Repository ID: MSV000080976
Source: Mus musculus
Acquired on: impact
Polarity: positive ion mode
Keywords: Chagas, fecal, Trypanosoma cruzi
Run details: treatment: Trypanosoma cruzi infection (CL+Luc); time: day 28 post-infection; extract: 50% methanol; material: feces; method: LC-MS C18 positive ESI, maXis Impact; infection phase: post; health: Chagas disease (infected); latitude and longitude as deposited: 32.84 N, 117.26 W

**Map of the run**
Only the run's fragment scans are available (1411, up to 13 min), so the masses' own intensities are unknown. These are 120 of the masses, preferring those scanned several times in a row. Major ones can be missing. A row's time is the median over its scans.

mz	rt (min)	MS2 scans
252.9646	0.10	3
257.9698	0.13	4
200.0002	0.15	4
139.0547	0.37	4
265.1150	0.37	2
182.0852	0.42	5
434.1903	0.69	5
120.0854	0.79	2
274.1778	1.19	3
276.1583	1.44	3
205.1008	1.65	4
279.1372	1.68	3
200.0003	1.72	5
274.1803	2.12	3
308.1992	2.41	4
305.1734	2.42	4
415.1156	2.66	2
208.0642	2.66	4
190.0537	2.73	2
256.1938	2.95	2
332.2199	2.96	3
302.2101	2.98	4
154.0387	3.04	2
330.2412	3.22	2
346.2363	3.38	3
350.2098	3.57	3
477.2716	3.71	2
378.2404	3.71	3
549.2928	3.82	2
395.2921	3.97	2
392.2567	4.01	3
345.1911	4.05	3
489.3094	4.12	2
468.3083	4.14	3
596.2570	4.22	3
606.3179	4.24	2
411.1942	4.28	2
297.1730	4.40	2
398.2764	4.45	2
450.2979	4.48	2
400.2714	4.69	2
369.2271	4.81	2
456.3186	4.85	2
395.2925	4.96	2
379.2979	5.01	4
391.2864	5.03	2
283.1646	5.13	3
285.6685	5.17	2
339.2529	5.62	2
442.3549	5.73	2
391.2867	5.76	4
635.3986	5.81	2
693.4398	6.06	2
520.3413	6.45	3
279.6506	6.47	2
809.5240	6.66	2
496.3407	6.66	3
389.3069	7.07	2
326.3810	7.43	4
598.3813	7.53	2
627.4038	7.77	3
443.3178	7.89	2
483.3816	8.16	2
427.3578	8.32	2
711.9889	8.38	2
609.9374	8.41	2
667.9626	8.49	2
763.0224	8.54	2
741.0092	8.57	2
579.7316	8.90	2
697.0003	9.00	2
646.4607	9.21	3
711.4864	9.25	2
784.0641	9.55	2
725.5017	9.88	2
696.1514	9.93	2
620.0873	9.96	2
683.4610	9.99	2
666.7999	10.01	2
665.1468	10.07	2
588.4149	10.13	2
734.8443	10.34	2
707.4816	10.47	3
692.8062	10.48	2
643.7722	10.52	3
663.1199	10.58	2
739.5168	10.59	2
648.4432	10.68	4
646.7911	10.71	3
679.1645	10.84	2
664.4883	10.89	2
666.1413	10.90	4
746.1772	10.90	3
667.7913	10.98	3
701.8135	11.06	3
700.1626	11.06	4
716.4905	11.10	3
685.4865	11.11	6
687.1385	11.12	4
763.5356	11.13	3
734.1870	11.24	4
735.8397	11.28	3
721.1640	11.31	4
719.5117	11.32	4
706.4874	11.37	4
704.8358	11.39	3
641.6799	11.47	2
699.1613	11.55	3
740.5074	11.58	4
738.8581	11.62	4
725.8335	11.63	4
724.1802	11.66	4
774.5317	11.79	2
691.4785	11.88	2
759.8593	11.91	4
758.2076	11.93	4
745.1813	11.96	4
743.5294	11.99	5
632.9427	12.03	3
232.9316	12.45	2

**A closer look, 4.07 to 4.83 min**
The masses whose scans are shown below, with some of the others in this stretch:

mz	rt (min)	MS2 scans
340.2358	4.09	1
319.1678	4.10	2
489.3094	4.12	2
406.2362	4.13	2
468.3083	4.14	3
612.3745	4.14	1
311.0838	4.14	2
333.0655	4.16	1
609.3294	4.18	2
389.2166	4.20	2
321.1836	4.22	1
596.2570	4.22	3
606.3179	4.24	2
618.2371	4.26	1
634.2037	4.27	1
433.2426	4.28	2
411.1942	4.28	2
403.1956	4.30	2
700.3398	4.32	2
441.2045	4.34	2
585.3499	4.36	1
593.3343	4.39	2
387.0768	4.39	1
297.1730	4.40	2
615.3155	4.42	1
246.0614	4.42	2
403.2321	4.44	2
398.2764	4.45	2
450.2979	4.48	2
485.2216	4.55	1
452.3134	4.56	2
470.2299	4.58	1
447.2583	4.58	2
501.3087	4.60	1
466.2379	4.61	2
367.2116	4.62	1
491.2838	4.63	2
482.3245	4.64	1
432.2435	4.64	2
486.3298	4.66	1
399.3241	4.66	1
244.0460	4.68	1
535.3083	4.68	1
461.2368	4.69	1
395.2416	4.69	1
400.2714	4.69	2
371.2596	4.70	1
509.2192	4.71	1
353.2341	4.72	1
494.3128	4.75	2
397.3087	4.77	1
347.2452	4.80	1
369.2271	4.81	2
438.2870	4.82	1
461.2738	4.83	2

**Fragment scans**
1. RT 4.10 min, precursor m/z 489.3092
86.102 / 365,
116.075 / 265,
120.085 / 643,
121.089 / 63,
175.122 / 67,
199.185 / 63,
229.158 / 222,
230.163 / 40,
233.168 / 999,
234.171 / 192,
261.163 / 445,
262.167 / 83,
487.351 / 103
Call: The ion is C26H41N4O5+. This scan alone may not settle the call. Some main peaks are unassigned, so the spectrum may be mixed.

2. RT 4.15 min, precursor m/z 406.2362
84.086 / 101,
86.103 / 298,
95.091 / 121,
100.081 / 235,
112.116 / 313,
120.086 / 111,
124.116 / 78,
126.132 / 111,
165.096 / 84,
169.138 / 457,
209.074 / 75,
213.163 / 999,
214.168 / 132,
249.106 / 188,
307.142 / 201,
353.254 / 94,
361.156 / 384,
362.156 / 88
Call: Tentative composition C21H32N3O5+. This scan alone may not settle the call. Some main peaks are unassigned, so the spectrum may be mixed.

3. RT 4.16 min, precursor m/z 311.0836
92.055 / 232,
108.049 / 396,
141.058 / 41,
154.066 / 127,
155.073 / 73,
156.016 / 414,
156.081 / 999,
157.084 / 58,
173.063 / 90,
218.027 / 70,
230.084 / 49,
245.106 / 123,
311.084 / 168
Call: [M+H]+ of C12H14N4O4S, probably Sulfadimethoxine, COc1cc(NS(=O)(=O)c2ccc(N)cc2)nc(OC)n1.
Candidates for C12H14N4O4S [M+H]+, with the chance of each: Sulfadimethoxine, COc1cc(NS(=O)(=O)c2ccc(N)cc2)nc(OC)n1 (77%); sulphamoprine, COc1cc(OC)nc(NS(=O)(=O)c2ccc(N)cc2)n1 (9%); Sulfadoxine, COc1ncnc(NS(=O)(=O)c2ccc(N)cc2)c1OC (5%); none of these (9%)

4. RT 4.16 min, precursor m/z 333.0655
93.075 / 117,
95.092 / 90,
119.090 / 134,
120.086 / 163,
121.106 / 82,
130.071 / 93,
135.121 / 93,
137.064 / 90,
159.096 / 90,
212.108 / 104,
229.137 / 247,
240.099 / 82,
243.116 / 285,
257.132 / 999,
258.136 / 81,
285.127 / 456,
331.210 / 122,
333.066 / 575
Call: Comes out with scan 3, and together they fit one molecule, C12H14N4O4S, as [M+H]+ there and [M+Na]+ here. The ion is then C12H14N4NaO4S+.

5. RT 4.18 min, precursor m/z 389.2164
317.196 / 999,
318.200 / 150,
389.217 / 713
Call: Tentative composition C17H34NaO8+.
Candidates for C17H34O8 [M+Na]+, with the chance of each: CCCCOCCOCCOCCOCCOCCOCCC(=O)O (37%); none of these (63%)

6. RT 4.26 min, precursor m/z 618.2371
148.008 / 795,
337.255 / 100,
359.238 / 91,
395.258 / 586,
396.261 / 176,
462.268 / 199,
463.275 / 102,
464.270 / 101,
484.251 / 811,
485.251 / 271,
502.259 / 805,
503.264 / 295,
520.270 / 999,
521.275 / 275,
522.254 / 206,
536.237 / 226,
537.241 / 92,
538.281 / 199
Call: Ion C26H45NNaO10S2+, likely [M+Na]+ of C26H45NO10S2; structure open. This scan alone may not settle the call.
Candidates for C26H45NO10S2 [M+Na]+, with the chance of each: 3-Sulfocholyltaurine, CC(CCC(=O)NCCS(=O)(=O)O)C1CCC2C3C(O)CC4CC(OS(=O)(=O)O)CCC4(C)C3CC(O)C12C (10%); CC(CCC(=O)NCCS(=O)(=O)O)C1CCC2C3C(OS(=O)(=O)O)CC4CC(O)CCC4(C)C3CC(O)C12C (6%); CC(CCC(=O)NCCS(=O)(=O)O)C1CCC2C3C(OS(=O)(=O)O)C(O)C4CC(O)CCC4(C)C3CCC12C (5%); none of these (79%)

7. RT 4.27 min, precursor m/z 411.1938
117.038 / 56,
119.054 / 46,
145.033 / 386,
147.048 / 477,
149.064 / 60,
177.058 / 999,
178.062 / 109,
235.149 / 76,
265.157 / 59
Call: [M+H]+ of C23H26N2O5, probably COc1cc(C=CC(=O)NCCCCNC(=O)C=Cc2ccc(O)cc2)ccc1O. Likely class: Cinnamic acids and derivatives. This scan alone may not settle the call.
Candidates for C23H26N2O5 [M+H]+, with the chance of each: COc1cc(C=CC(=O)NCCCCNC(=O)C=Cc2ccc(O)cc2)ccc1O (74%); none of these (26%)

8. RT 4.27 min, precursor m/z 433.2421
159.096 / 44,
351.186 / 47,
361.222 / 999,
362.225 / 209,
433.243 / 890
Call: Ion C19H38NaO9+, likely [M+Na]+ of C19H38O9; structure open.
Candidates for C19H38O9 [M+Na]+, with the chance of each: CCCCOCCOCCOCCOCCOCCOCCOCCC(=O)O (23%); none of these (77%)

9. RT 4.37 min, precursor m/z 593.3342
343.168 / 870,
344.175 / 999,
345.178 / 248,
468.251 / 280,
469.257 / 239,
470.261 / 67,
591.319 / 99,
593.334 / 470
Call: Assigned ions: 468.251 C26H34N3O5+, 343.168 C19H23N2O4+. Ion C33H45N4O6+, likely [M+H]+ of C33H44N4O6; structure open.
Candidates for C33H44N4O6 [M+H]+, with the chance of each: CCC1=C(C)C(=O)NC1CC1=NC(=Cc2[nH]c(CC3NC(=O)C(CC)C3C)c(C)c2CCC(=O)O)C(CCC(=O)O)=C1C (in silico) (12%); CCC=C(C)C(Cc1[nH]c(C=C2N=C(CC3NC(=O)C(C)=C3CC)C(C)=C2CCC(=O)O)c(CCC(=O)O)c1C)NC=O (4%); none of these (84%)

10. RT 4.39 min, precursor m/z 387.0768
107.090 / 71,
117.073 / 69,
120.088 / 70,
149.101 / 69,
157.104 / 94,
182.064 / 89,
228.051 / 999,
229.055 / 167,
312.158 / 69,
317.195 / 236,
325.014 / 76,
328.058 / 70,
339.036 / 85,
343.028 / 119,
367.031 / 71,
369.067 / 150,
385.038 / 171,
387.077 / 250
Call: Formula candidates: C18H18F2KN2OS+ 0.52. The first would be C18H18F2N2OS as [M+K]+. Under C18H18F2KN2OS+: assigned product ions: 369.067 C18H16F2KN2S+, 328.058 C16H16FKNOS+, 182.064 C9H12NOS+, 157.104 C9H14FO+. Mass differences fit H2O to 369.067.

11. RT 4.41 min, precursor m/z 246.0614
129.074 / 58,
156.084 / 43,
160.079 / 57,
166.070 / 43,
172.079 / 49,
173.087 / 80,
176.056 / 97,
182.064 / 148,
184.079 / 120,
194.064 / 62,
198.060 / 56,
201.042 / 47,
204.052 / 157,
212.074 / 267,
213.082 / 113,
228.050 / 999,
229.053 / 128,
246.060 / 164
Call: Mass differences fit H2O to 228.050, H2S to 212.074, C2H2O to 204.052.

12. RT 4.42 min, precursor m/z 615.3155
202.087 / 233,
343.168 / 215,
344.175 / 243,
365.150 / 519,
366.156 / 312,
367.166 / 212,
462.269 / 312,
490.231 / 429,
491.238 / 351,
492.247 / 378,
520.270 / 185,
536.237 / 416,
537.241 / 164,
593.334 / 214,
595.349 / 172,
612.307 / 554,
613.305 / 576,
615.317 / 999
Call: Appears at about the same time as scan 9, and the two masses fit one molecule, C33H44N4O6, as [M+H]+ there and [M+Na]+ here. The ion is then C33H44N4NaO6+.

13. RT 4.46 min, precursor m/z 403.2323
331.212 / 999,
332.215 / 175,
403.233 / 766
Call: Ion C18H36NaO8+, likely [M+Na]+ of C18H36O8; structure open.

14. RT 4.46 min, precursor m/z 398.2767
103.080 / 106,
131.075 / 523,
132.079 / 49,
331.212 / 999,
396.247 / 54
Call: Appears at about the same time as scan 13, and the two masses fit one molecule, C18H36O8, as [M+Na]+ there and [M+NH4]+ here. That would make the ion C18H40NO8+.

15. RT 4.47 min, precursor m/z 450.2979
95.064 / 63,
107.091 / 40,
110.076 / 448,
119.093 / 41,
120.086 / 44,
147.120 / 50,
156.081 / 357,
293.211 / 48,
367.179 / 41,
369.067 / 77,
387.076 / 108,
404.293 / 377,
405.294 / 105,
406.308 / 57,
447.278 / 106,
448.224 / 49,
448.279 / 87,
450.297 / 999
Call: Tentative composition C24H40N3O5+. This scan alone may not settle the call.

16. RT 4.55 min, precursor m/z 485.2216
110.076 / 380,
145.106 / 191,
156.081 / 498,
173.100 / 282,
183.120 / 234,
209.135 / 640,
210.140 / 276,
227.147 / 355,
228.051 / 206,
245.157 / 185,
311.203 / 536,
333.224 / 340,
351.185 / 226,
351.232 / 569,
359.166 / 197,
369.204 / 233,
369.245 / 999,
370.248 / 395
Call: The ion is C24H37O8S+. This scan alone may not settle the call.

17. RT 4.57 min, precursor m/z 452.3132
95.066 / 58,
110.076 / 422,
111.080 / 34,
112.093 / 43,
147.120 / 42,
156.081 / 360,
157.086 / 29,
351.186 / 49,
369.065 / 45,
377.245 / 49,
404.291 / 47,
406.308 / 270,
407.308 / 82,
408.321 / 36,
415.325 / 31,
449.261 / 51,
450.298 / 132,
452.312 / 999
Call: The ion is C24H42N3O5+. This scan alone may not settle the call.

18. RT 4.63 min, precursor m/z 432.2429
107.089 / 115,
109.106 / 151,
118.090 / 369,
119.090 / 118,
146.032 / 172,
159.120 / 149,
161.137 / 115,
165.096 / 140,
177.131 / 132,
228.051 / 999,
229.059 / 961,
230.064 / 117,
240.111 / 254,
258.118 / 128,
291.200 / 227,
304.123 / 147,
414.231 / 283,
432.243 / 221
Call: Mass differences fit H2O to 414.231.

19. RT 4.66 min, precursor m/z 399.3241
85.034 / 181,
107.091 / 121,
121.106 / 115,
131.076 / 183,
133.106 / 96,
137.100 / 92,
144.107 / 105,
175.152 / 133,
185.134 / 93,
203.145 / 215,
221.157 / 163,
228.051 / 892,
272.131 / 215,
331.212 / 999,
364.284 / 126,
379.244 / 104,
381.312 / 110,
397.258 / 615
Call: Tentative composition C22H43N2O4+. This ion alone may not settle the call. Some main peaks are unassigned, so the spectrum may be mixed.

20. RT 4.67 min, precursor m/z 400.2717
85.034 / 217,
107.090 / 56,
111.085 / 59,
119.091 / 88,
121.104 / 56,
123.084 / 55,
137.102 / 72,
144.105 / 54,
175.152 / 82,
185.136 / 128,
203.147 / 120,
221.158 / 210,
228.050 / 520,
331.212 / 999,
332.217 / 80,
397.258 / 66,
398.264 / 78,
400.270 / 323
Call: The ion is C21H38NO6+.

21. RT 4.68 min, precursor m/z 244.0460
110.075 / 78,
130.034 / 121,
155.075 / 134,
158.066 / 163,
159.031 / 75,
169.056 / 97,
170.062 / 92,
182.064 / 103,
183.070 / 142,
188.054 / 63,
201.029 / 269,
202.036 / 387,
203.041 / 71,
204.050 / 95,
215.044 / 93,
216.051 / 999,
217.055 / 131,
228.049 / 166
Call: Formula candidates: C9H10NO7+ 0.44. Mass differences fit CO to 216.051, C2H2O to 202.036.

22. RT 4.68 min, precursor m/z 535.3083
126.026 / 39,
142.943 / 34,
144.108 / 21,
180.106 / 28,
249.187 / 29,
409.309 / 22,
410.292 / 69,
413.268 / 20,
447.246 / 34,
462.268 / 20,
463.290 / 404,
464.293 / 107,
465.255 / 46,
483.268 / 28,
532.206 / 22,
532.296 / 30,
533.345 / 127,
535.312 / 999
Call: Tentative composition C25H47N2O8S+. This scan alone may not settle the call.

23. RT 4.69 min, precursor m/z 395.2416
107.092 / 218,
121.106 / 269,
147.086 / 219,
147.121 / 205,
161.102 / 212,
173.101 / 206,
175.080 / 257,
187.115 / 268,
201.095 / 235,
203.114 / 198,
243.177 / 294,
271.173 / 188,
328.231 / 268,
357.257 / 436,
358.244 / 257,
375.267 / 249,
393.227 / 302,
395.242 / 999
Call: Tentative composition C20H36NaO6+. This scan alone may not settle the call. Some main peaks are unassigned, so the spectrum may be mixed.

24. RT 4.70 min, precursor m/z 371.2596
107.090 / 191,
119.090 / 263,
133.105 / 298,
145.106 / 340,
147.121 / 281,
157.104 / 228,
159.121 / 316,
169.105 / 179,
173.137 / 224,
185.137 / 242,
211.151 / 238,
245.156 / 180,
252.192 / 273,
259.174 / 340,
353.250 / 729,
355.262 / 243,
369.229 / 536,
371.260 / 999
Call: The ion is C24H35O3+. Some main peaks are unassigned, so the spectrum may be mixed.

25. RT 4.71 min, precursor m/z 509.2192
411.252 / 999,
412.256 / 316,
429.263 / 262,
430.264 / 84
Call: Tentative composition C24H38NaO8S+. This scan alone may not settle the call.

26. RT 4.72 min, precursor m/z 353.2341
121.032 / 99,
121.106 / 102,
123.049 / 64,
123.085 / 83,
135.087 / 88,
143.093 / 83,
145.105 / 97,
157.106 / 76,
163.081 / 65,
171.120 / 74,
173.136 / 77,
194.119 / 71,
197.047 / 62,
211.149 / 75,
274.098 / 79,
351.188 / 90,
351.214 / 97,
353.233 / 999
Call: Tentative composition C20H33O5+.

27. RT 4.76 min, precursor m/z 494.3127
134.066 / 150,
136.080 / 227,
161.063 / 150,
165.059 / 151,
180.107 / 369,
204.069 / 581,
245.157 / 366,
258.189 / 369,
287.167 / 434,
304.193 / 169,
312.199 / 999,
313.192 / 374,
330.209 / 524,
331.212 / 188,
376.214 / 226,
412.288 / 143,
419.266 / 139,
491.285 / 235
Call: Tentative composition C27H44NO7+. The call may need more than this one scan.

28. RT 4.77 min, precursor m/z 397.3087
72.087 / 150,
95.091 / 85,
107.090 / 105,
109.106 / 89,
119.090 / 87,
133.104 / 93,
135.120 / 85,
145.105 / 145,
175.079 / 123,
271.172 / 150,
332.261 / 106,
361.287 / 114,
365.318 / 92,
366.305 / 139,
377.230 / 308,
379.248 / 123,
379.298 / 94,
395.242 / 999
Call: Tentative composition C22H41N2O4+. The call may need more than this one scan. Some main peaks are unassigned, so the spectrum may be mixed.

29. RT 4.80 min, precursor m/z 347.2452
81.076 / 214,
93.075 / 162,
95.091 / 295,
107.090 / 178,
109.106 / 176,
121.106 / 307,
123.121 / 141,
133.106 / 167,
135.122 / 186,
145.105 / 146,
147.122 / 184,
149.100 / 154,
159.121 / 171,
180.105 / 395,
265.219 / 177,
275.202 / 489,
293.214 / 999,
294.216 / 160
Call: The ion is C18H35O6+. This scan alone may not settle the call. Some main peaks are unassigned, so the spectrum may be mixed.

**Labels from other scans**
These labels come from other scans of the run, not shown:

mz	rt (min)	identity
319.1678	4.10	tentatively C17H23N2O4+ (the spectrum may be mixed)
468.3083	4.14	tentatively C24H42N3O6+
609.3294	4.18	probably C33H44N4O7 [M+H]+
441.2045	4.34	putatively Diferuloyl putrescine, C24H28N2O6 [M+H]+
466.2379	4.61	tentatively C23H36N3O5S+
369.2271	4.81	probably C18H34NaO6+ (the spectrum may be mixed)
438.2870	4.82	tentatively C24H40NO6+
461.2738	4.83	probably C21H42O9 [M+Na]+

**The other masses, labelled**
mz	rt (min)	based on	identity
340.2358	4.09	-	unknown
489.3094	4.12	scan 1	probably C26H41N4O5+ (the spectrum may be mixed)
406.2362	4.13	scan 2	tentatively C21H32N3O5+ (the spectrum may be mixed)
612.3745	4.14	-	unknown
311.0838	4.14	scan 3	likely Sulfadimethoxine, C12H14N4O4S [M+H]+, often an added standard
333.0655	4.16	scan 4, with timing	probably [M+Na]+ of the molecule that gives 311.0838 (likely Sulfadimethoxine), often an added standard
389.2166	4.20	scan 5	tentatively C17H34NaO8+
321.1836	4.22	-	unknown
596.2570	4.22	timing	probably [M+H]+ of the molecule that gives 618.2371 (C26H45NO10S2)
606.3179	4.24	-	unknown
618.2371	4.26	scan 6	probably C26H45NO10S2 [M+Na]+
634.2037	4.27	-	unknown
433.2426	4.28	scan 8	probably C19H38O9 [M+Na]+
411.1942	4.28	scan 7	likely COc1cc(C=CC(=O)NCCCCNC(=O)C=Cc2ccc(O)cc2)ccc1O, C23H26N2O5 [M+H]+
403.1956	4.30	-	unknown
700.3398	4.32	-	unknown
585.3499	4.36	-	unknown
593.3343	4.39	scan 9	probably C33H44N4O6 [M+H]+
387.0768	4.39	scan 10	unknown
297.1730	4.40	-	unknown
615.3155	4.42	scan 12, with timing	probably [M+Na]+ of the molecule that gives 593.3343 (C33H44N4O6)
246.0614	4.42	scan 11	unknown
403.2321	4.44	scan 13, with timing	probably [M+Na]+ of the molecule that gives 398.2764 (C18H36O8)
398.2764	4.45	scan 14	probably C18H36O8 [M+NH4]+
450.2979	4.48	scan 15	tentatively C24H40N3O5+
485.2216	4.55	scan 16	probably C24H37O8S+
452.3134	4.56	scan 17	probably C24H42N3O5+
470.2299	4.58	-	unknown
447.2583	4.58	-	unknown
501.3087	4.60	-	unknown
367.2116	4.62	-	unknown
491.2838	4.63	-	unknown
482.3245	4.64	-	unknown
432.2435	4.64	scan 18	unknown
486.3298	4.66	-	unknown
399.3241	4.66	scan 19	tentatively C22H43N2O4+ (the spectrum may be mixed)
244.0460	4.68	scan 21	unknown
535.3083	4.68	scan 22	tentatively C25H47N2O8S+
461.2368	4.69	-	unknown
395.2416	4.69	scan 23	tentatively C20H36NaO6+ (the spectrum may be mixed)
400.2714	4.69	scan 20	probably C21H38NO6+
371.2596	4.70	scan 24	probably C24H35O3+ (the spectrum may be mixed)
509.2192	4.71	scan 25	tentatively C24H38NaO8S+
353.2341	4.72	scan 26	tentatively C20H33O5+
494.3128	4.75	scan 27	tentatively C27H44NO7+
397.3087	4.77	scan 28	tentatively C22H41N2O4+ (the spectrum may be mixed)
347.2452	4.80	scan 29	probably C18H35O6+ (the spectrum may be mixed)

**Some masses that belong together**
- At 4.14 min, 2 masses probably come from one molecule, likely Sulfadimethoxine (C12H14N4O4S), often an added standard: 311.0838 [M+H]+ and 333.0655 [M+Na]+.
- At 4.26 min, 2 masses probably come from one molecule, C26H45NO10S2: 618.2371 [M+Na]+ and 596.2570 [M+H]+.
- At 4.39 min, 2 masses probably come from one molecule, C33H44N4O6: 593.3343 [M+H]+ and 615.3155 [M+Na]+.
- At 4.45 min, 2 masses probably come from one molecule, C18H36O8: 398.2764 [M+NH4]+ and 403.2321 [M+Na]+.